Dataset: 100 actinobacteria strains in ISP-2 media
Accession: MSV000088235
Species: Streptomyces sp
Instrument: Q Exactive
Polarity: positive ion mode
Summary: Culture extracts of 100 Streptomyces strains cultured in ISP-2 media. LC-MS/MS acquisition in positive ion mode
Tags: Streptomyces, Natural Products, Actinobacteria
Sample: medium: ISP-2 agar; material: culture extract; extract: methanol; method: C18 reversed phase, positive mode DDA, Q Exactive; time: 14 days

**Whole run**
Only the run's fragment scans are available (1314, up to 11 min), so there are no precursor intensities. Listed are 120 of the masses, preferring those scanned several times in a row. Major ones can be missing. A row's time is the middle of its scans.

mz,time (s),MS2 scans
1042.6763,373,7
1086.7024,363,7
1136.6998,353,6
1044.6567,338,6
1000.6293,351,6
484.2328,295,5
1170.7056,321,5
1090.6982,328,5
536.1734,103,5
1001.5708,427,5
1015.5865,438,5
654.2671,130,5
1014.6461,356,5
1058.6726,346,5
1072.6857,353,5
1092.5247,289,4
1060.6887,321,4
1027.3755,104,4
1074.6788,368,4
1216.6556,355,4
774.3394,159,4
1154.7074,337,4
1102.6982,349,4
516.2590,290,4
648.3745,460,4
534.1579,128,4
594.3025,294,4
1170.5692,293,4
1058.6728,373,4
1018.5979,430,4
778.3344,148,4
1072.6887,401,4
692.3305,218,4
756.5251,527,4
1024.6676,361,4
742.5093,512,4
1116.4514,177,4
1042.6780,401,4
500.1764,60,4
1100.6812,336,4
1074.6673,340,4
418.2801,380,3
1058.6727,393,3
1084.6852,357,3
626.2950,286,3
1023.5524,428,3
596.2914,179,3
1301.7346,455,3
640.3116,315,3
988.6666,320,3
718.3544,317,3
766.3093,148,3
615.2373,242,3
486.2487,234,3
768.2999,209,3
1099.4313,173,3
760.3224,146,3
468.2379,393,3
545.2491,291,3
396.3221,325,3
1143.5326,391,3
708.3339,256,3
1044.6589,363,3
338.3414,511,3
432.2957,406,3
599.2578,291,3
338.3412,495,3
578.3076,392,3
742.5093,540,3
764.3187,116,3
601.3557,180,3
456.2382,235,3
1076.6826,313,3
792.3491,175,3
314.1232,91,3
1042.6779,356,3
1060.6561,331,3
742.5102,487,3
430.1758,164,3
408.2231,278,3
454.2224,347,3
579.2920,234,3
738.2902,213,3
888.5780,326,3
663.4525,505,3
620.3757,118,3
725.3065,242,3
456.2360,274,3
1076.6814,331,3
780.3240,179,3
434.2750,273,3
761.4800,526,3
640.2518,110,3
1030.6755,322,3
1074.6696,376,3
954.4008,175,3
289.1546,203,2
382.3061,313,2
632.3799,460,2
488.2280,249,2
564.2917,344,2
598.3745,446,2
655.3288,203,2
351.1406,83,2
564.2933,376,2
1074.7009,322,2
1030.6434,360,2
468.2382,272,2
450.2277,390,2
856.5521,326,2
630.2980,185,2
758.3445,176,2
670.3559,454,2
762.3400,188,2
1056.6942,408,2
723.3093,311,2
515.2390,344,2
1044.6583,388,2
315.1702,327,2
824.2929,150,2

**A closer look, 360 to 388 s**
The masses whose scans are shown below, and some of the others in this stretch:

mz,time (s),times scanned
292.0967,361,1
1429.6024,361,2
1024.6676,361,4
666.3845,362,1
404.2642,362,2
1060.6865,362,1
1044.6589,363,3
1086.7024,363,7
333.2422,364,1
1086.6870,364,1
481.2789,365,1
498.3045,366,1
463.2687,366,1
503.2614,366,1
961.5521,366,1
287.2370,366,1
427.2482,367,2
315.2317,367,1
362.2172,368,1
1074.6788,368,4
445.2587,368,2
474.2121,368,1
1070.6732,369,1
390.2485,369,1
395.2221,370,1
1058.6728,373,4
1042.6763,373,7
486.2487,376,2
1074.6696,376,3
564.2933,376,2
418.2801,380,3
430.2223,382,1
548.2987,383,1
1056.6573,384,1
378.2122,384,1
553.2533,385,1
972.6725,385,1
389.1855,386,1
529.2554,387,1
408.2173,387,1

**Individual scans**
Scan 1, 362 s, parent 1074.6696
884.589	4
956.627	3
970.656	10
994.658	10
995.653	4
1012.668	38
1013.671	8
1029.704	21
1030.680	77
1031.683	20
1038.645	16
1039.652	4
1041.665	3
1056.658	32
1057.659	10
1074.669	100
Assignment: Best ion formula, uncertain: C54H96N3O18+. (p = 0.61).
Fragment ions:
- m/z 1074.669 C54H96N3O18+ precursor
- m/z 1056.658 C54H94N3O17+ (loss of H2O)
- m/z 1038.645 C54H92N3O16+ (loss of 2 H2O)
- m/z 1030.680 C53H96N3O16+ (loss of CO2)
- m/z 1012.668 C53H94N3O15+ (loss of CH2O3)
- m/z 994.658 C53H92N3O14+ (loss of CH4O4)
- m/z 970.656 C51H92N3O14+ (loss of C3H4O4)

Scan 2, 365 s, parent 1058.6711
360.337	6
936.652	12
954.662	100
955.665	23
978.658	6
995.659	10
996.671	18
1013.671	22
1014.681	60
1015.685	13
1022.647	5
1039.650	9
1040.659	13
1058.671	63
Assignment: Likely Niphithricin A, Copiamycin, CNC(=N)NCCCC=CCCCC(C)CC(C)C1OC(=O)C=CC(C)C(O)CC(O)C(C)C(O)CCC(C)C(O)CC2(O)OC(CC(OC(=O)CC(=O)O)CC(O)CC(O)C(C)C(O)C=CC1C)CC(O)C2O or a close isomer (C54H95N3O17, [M+H]+). (p = 0.73).
Fragment ions:
- m/z 1058.671 C54H96N3O17+ precursor
- m/z 1040.659 C54H94N3O16+ (loss of H2O)
- m/z 1022.647 C54H92N3O15+ (loss of 2 H2O)
- m/z 1014.681 C53H96N3O15+ (loss of CO2)
- m/z 1013.671 C53H95N3O15+•
- m/z 996.671 C53H94N3O14+ (loss of CH2O3)
- m/z 978.658 C53H92N3O13+ (loss of CH4O4)
- m/z 954.662 C51H92N3O13+ (loss of C3H4O4)
- m/z 936.652 C51H90N3O12+ (loss of C3H6O5)
- m/z 360.337 C23H42N3+
Ranked candidates for C54H95N3O17 [M+H]+:
- Niphithricin A, Copiamycin, CNC(=N)NCCCC=CCCCC(C)CC(C)C1OC(=O)C=CC(C)C(O)CC(O)C(C)C(O)CCC(C)C(O)CC2(O)OC(CC(OC(=O)CC(=O)O)CC(O)CC(O)C(C)C(O)C=CC1C)CC(O)C2O, p=0.34
- none of these, p=0.66

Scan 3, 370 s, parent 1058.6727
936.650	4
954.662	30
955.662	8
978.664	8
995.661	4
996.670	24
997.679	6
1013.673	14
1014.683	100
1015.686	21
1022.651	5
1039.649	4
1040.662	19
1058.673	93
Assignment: Likely Niphithricin A, Copiamycin, CNC(=N)NCCCC=CCCCC(C)CC(C)C1OC(=O)C=CC(C)C(O)CC(O)C(C)C(O)CCC(C)C(O)CC2(O)OC(CC(OC(=O)CC(=O)O)CC(O)CC(O)C(C)C(O)C=CC1C)CC(O)C2O or a close isomer (C54H95N3O17, [M+H]+). (p = 0.76). Class: Macrolides and analogues.
Fragment ions:
- m/z 1058.673 C54H96N3O17+ precursor
- m/z 1040.662 C54H94N3O16+ (loss of H2O)
- m/z 1022.651 C54H92N3O15+ (loss of 2 H2O)
- m/z 1014.683 C53H96N3O15+ (loss of CO2)
- m/z 1013.673 C53H95N3O15+•
- m/z 996.670 C53H94N3O14+ (loss of CH2O3)
- m/z 978.664 C53H92N3O13+ (loss of CH4O4)
- m/z 954.662 C51H92N3O13+ (loss of C3H4O4)
- m/z 936.650 C51H90N3O12+ (loss of C3H6O5)
Ranked candidates for C54H95N3O17 [M+H]+:
- Niphithricin A, Copiamycin, CNC(=N)NCCCC=CCCCC(C)CC(C)C1OC(=O)C=CC(C)C(O)CC(O)C(C)C(O)CCC(C)C(O)CC2(O)OC(CC(OC(=O)CC(=O)O)CC(O)CC(O)C(C)C(O)C=CC1C)CC(O)C2O, p=0.36
- none of these, p=0.64

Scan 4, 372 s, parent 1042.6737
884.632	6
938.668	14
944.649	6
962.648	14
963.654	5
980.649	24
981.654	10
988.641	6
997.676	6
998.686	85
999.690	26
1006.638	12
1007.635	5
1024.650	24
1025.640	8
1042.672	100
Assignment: Ion C54H96N3O16+, likely [M+H]+ of C54H95N3O16; structure open. (p = 0.85). Class: Macrolides and analogues. This scan alone may not settle the call.
Fragment ions:
- m/z 1042.672 C54H96N3O16+ precursor
- m/z 1006.638 C54H90N2O15+•
- m/z 998.686 C53H96N3O14+ (loss of CO2)
- m/z 963.654 C53H91N2O13+ (loss of CH5NO3)
- m/z 962.648 C49H92N3O15+ (loss of C5H4O)
- m/z 938.668 C51H92N3O12+ (loss of C3H4O4)

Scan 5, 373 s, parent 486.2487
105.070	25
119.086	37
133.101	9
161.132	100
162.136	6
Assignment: Small ions: 161.132 C12H17+, 133.101 C10H13+, 119.086 C9H11+, 105.070 C8H9+.

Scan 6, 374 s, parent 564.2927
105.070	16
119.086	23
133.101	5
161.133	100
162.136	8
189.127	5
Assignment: Small ions: 161.133 C12H17+, 119.086 C9H11+, 105.070 C8H9+.

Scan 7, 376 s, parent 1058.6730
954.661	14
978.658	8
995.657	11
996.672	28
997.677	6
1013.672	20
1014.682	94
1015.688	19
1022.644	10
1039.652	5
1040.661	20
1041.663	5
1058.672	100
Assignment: Likely Niphithricin A, Copiamycin, CNC(=N)NCCCC=CCCCC(C)CC(C)C1OC(=O)C=CC(C)C(O)CC(O)C(C)C(O)CCC(C)C(O)CC2(O)OC(CC(OC(=O)CC(=O)O)CC(O)CC(O)C(C)C(O)C=CC1C)CC(O)C2O or a close isomer (C54H95N3O17, [M+H]+). (p = 0.75). Class: Macrolides and analogues.
Fragment ions:
- m/z 1058.672 C54H96N3O17+ precursor
- m/z 1040.661 C54H94N3O16+ (loss of H2O)
- m/z 1014.682 C53H96N3O15+ (loss of CO2)
- m/z 1013.672 C53H95N3O15+•
- m/z 996.672 C53H94N3O14+ (loss of CH2O3)
- m/z 978.658 C53H92N3O13+ (loss of CH4O4)
- m/z 954.661 C51H92N3O13+ (loss of C3H4O4)
Ranked candidates for C54H95N3O17 [M+H]+:
- Niphithricin A, Copiamycin, CNC(=N)NCCCC=CCCCC(C)CC(C)C1OC(=O)C=CC(C)C(O)CC(O)C(C)C(O)CCC(C)C(O)CC2(O)OC(CC(OC(=O)CC(=O)O)CC(O)CC(O)C(C)C(O)C=CC1C)CC(O)C2O, p=0.35
- none of these, p=0.65

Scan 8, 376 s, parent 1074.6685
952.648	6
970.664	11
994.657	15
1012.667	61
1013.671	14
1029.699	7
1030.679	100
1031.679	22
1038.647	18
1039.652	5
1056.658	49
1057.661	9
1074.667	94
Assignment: Best ion formula, uncertain: C54H96N3O18+. (p = 0.61).
Fragment ions:
- m/z 1074.667 C54H96N3O18+ precursor
- m/z 1056.658 C54H94N3O17+ (loss of H2O)
- m/z 1038.647 C54H92N3O16+ (loss of 2 H2O)
- m/z 1030.679 C53H96N3O16+ (loss of CO2)
- m/z 1012.667 C53H94N3O15+ (loss of CH2O3)
- m/z 994.657 C53H92N3O14+ (loss of CH4O4)

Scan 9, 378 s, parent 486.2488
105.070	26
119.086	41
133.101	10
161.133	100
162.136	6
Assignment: Candidate ion formulas, none certain: C27H36NO7+, score 0.65. Assuming C27H36NO7+: assigned ions: 161.133 C12H17+, 133.101 C10H13+, 119.086 C9H11+, 105.070 C8H9+.

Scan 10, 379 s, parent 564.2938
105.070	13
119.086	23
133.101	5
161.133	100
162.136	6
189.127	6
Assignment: Small ions: 161.133 C12H17+, 133.101 C10H13+, 119.086 C9H11+, 105.070 C8H9+. Candidate ion formulas, none certain: C33H42NO7+, score 0.10.

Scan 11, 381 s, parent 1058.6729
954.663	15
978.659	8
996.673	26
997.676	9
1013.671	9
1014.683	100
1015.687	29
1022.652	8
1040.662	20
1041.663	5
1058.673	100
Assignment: Likely Niphithricin A, Copiamycin, CNC(=N)NCCCC=CCCCC(C)CC(C)C1OC(=O)C=CC(C)C(O)CC(O)C(C)C(O)CCC(C)C(O)CC2(O)OC(CC(OC(=O)CC(=O)O)CC(O)CC(O)C(C)C(O)C=CC1C)CC(O)C2O or a close isomer (C54H95N3O17, [M+H]+). (p = 0.76). Class: Macrolides and analogues.
Fragment ions:
- m/z 1058.673 C54H96N3O17+ precursor
- m/z 1040.662 C54H94N3O16+ (loss of H2O)
- m/z 1022.652 C54H92N3O15+ (loss of 2 H2O)
- m/z 1014.683 C53H96N3O15+ (loss of CO2)
- m/z 996.673 C53H94N3O14+ (loss of CH2O3)
- m/z 978.659 C53H92N3O13+ (loss of CH4O4)
- m/z 954.663 C51H92N3O13+ (loss of C3H4O4)
Ranked candidates for C54H95N3O17 [M+H]+:
- Niphithricin A, Copiamycin, CNC(=N)NCCCC=CCCCC(C)CC(C)C1OC(=O)C=CC(C)C(O)CC(O)C(C)C(O)CCC(C)C(O)CC2(O)OC(CC(OC(=O)CC(=O)O)CC(O)CC(O)C(C)C(O)C=CC1C)CC(O)C2O, p=0.36
- none of these, p=0.64

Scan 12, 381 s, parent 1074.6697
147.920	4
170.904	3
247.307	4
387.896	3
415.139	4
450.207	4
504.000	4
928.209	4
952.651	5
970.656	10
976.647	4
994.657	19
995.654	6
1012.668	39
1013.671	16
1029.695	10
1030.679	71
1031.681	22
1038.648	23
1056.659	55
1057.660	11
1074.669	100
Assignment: Best ion formula, uncertain: C54H96N3O18+. (p = 0.61).
Fragment ions:
- m/z 1074.669 C54H96N3O18+ precursor
- m/z 1056.659 C54H94N3O17+ (loss of H2O)
- m/z 1038.648 C54H92N3O16+ (loss of 2 H2O)
- m/z 1030.679 C53H96N3O16+ (loss of CO2)
- m/z 1012.668 C53H94N3O15+ (loss of CH2O3)
- m/z 994.657 C53H92N3O14+ (loss of CH4O4)
- m/z 976.647 C53H90N3O13+
- m/z 970.656 C51H92N3O14+ (loss of C3H4O4)
- m/z 415.139 C22H23O8+

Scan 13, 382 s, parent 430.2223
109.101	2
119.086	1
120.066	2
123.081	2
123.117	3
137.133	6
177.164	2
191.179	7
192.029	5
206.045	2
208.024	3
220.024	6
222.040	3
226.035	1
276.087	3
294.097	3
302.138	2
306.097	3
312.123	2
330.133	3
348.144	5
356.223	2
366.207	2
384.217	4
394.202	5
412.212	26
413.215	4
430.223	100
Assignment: Ion C24H32NO6+, likely [M+H]+ of C24H31NO6; structure open. (p = 0.90).
Fragment ions:
- m/z 430.223 C24H32NO6+ precursor
- m/z 412.212 C24H30NO5+ (loss of H2O)
- m/z 394.202 C24H28NO4+ (loss of 2 H2O)
- m/z 384.217 C23H30NO4+ (loss of CH2O2)
- m/z 366.207 C23H28NO3+ (loss of CH2O2 + H2O)
- m/z 356.223 C22H30NO3+ (loss of C2H2O3)
- m/z 348.144 C18H22NO6+ (loss of C6H10)
- m/z 330.133 C18H20NO5+ (loss of C6H12O)
- m/z 312.123 C18H18NO4+ (loss of C6H14O2)
- m/z 306.097 C15H16NO6+ (loss of C9H16)
- m/z 302.138 C17H20NO4+ (loss of C7H12O2)
- m/z 294.097 C14H16NO6+ (loss of C10H16)
- m/z 276.087 C14H14NO5+ (loss of C10H18O)
- m/z 226.035 C9H8NO6+
- m/z 222.040 C10H8NO5+
- m/z 220.024 C10H6NO5+
- m/z 208.024 C9H6NO5+
- m/z 206.045 C10H8NO4+
- m/z 192.029 C9H6NO4+
- m/z 191.179 C14H23+
- m/z 177.164 C13H21+
- m/z 137.133 C10H17+
- m/z 123.117 C9H15+
- m/z 123.081 C8H11O+
- m/z 120.066 C4H10NO3+
- m/z 119.086 C9H11+
- m/z 109.101 C8H13+

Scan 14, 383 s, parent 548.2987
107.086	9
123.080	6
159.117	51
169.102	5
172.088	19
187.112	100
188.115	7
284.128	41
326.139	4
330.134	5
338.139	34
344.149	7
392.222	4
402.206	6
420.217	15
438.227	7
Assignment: Best ion formula, uncertain: C28H42N3O8+. Another ion of the same compound would help confirm this. (p = 0.75).
Fragment ions:
- m/z 438.227 C26H32NO5+
- m/z 420.217 C26H30NO4+
- m/z 402.206 C26H28NO3+
- m/z 392.222 C25H30NO3+
- m/z 344.149 C19H22NO5+
- m/z 330.134 C18H20NO5+
- m/z 326.139 C19H20NO4+
- m/z 284.128 C17H18NO3+
- m/z 187.112 C13H15O+
- m/z 172.088 C12H12O+•
- m/z 169.102 C13H13+
- m/z 159.117 C12H15+
- m/z 123.080 C8H11O+
- m/z 107.086 C8H11+

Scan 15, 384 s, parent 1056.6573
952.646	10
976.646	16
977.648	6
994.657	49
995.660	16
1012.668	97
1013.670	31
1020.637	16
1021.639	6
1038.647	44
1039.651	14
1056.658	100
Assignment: [M+H]+ of C54H93N3O17; a weak lead is TMC 34, CNC(=N)NCCCC=CCCC=C(C)CC(C)C1OC(=O)C=CC(C)C(O)CC(O)C(C)C(O)CCC(C)C(O)CC2(O)OC(CC(OC(=O)CC(=O)O)CC(O)CC(O)C(C)C(O)C=CC1C)CC(O)C2O or something close to it. (p = 0.53). Class: Macrolides and analogues.
Fragment ions:
- m/z 1056.658 C54H94N3O17+ precursor
- m/z 1038.647 C54H92N3O16+ (loss of H2O)
- m/z 1020.637 C54H90N3O15+ (loss of 2 H2O)
- m/z 1012.668 C53H94N3O15+ (loss of CO2)
- m/z 994.657 C53H92N3O14+ (loss of CH2O3)
- m/z 976.646 C53H90N3O13+ (loss of CH4O4)
- m/z 952.646 C51H90N3O13+ (loss of C3H4O4)
Ranked candidates for C54H93N3O17 [M+H]+:
- TMC 34, CNC(=N)NCCCC=CCCC=C(C)CC(C)C1OC(=O)C=CC(C)C(O)CC(O)C(C)C(O)CCC(C)C(O)CC2(O)OC(CC(OC(=O)CC(=O)O)CC(O)CC(O)C(C)C(O)C=CC1C)CC(O)C2O, p=0.41
- none of these, p=0.59

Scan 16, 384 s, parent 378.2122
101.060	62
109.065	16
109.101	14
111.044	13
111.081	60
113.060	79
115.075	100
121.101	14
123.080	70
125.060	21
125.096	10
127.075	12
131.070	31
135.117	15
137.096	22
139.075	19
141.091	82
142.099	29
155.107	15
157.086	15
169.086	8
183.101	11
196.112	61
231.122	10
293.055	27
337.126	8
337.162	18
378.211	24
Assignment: Best ion formula, uncertain: C17H32NO8+. (p = 0.58).
Fragment ions:
- m/z 378.211 C17H32NO8+ precursor
- m/z 231.122 C11H19O5+ (loss of C6H13NO3)
- m/z 196.112 C14H14N+
- m/z 183.101 C10H15O3+ (loss of C7H17NO5)
- m/z 169.086 C9H13O3+
- m/z 157.086 C8H13O3+
- m/z 155.107 C9H15O2+
- m/z 141.091 C8H13O2+
- m/z 139.075 C8H11O2+
- m/z 137.096 C9H13O+
- m/z 135.117 C10H15+
- m/z 131.070 C6H11O3+
- m/z 127.075 C7H11O2+
- m/z 125.096 C8H13O+
- m/z 125.060 C7H9O2+
- m/z 123.080 C8H11O+
- m/z 121.101 C9H13+
- m/z 115.075 C6H11O2+
- m/z 113.060 C6H9O2+
- m/z 111.081 C7H11O+
- m/z 111.044 C6H7O2+
- m/z 109.101 C8H13+
- m/z 109.065 C7H9O+
- m/z 101.060 C5H9O2+

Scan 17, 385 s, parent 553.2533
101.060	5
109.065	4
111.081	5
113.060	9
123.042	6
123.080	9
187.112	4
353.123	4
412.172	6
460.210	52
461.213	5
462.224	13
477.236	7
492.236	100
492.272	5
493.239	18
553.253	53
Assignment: Ion C28H38N2NaO8+, likely [M+Na]+ of C28H38N2O8; structure open. (p = 0.77).
Fragment ions:
- m/z 553.253 C28H38N2NaO8+ precursor
- m/z 492.236 C27H35NNaO6+ (loss of CH3NO2)
- m/z 462.224 C26H33NNaO5+ (loss of C2H5NO3)
- m/z 412.172 C21H27NNaO6+ (loss of C7H11NO2)
- m/z 353.123 C17H21O8+
- m/z 187.112 C13H15O+
- m/z 123.080 C8H11O+
- m/z 123.042 C5H8NaO2+
- m/z 113.060 C6H9O2+
- m/z 111.081 C7H11O+
- m/z 109.065 C7H9O+
- m/z 101.060 C5H9O2+

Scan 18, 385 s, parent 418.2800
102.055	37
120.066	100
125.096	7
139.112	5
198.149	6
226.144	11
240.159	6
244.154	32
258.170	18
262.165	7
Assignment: Ion C21H40NO7+, likely [M+H]+ of C21H39NO7; structure open. (p = 0.98). Class: Carboxylic acids and derivatives.
Fragment ions:
- m/z 262.165 C12H24NO5+ (loss of C9H16O2)
- m/z 258.170 C13H24NO4+ (loss of C8H16O3)
- m/z 244.154 C12H22NO4+ (loss of C9H18O3)
- m/z 240.159 C13H22NO3+ (loss of C8H18O4)
- m/z 226.144 C12H20NO3+ (loss of C9H20O4)
- m/z 198.149 C11H20NO2+
- m/z 139.112 C9H15O+
- m/z 125.096 C8H13O+
- m/z 120.066 C4H10NO3+
- m/z 102.055 C4H8NO2+

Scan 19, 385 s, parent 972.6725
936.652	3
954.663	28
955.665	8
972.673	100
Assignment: Ion C51H94N3O14+, likely [M+H]+ of C51H93N3O14; structure open. (p = 0.85).
Fragment ions:
- m/z 972.673 C51H94N3O14+ precursor
- m/z 954.663 C51H92N3O13+ (loss of H2O)
- m/z 936.652 C51H90N3O12+ (loss of 2 H2O)
Ranked candidates for C51H93N3O14 [M+H]+:
- CNC(=N)NCCCC=CCCCC(C)CC(C)C1OC(=O)C=CC(C)C(O)CC(O)C(C)C(O)CCC(C)C(O)CC2(O)OC(CC(O)CC(O)CC(O)C(C)C(O)C=CC1C)CC(O)C2O, p=0.11
- none of these, p=0.89

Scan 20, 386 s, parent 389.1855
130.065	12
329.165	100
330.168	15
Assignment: Neutral losses: C2H4O2 to 329.165. Small ions: 130.065 C9H8N+. Candidate ion formulas, none certain: C21H26FN2O4+, score 0.37.

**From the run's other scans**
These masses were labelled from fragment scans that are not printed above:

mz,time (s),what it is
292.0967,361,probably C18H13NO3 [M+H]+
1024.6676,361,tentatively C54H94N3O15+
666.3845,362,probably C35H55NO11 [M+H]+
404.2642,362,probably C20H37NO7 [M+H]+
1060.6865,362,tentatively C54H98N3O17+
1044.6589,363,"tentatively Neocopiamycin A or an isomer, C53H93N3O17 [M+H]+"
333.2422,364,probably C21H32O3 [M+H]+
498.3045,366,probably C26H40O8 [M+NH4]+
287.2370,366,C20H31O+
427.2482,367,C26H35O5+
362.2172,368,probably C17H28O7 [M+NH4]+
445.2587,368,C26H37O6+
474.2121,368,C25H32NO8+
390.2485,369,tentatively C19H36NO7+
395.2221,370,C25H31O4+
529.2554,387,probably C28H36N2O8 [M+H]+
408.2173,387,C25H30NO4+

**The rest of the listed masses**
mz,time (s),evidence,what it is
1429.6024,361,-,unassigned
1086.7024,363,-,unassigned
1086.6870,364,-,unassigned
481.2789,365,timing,probably [M+H]+ of the molecule that gives 498.3045 (C26H40O8)
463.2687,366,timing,probably [M+H-H2O]+ of the molecule that gives 498.3045 (C26H40O8)
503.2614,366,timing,probably [M+Na]+ of the molecule that gives 498.3045 (C26H40O8)
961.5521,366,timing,probably [2M+H]+ of the molecule that gives 498.3045 (C26H40O8)
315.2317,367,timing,probably [M+H-H2O]+ of the molecule that gives 333.2422 (C21H32O3)
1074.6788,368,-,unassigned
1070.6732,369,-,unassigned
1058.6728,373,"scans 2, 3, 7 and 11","likely Niphithricin A, Copiamycin or an isomer, C54H95N3O17 [M+H]+"
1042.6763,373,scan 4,probably C54H95N3O16 [M+H]+
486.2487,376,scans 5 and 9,unassigned
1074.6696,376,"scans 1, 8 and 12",tentatively C54H96N3O18+
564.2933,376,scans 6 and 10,unassigned
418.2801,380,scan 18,probably C21H39NO7 [M+H]+
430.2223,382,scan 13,probably C24H31NO6 [M+H]+
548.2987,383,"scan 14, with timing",probably [M+NH4]+ of the molecule that gives 553.2533 (C28H38N2O8)
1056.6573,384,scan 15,"tentatively TMC 34 or an isomer, C54H93N3O17 [M+H]+"
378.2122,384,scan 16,tentatively C17H32NO8+
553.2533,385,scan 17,probably C28H38N2O8 [M+Na]+
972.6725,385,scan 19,probably C51H93N3O14 [M+H]+
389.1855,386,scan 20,unassigned

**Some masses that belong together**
- At 364 s, 2 masses probably come from one molecule, C21H32O3: 333.2422 [M+H]+ and 315.2317 [M+H-H2O]+.
- At 366 s, 5 masses probably come from one molecule, C26H40O8: 498.3045 [M+NH4]+, 481.2789 [M+H]+, 503.2614 [M+Na]+, 463.2687 [M+H-H2O]+ and 961.5521 [2M+H]+.
- At 385 s, 2 masses probably come from one molecule, C28H38N2O8: 553.2533 [M+Na]+ and 548.2987 [M+NH4]+.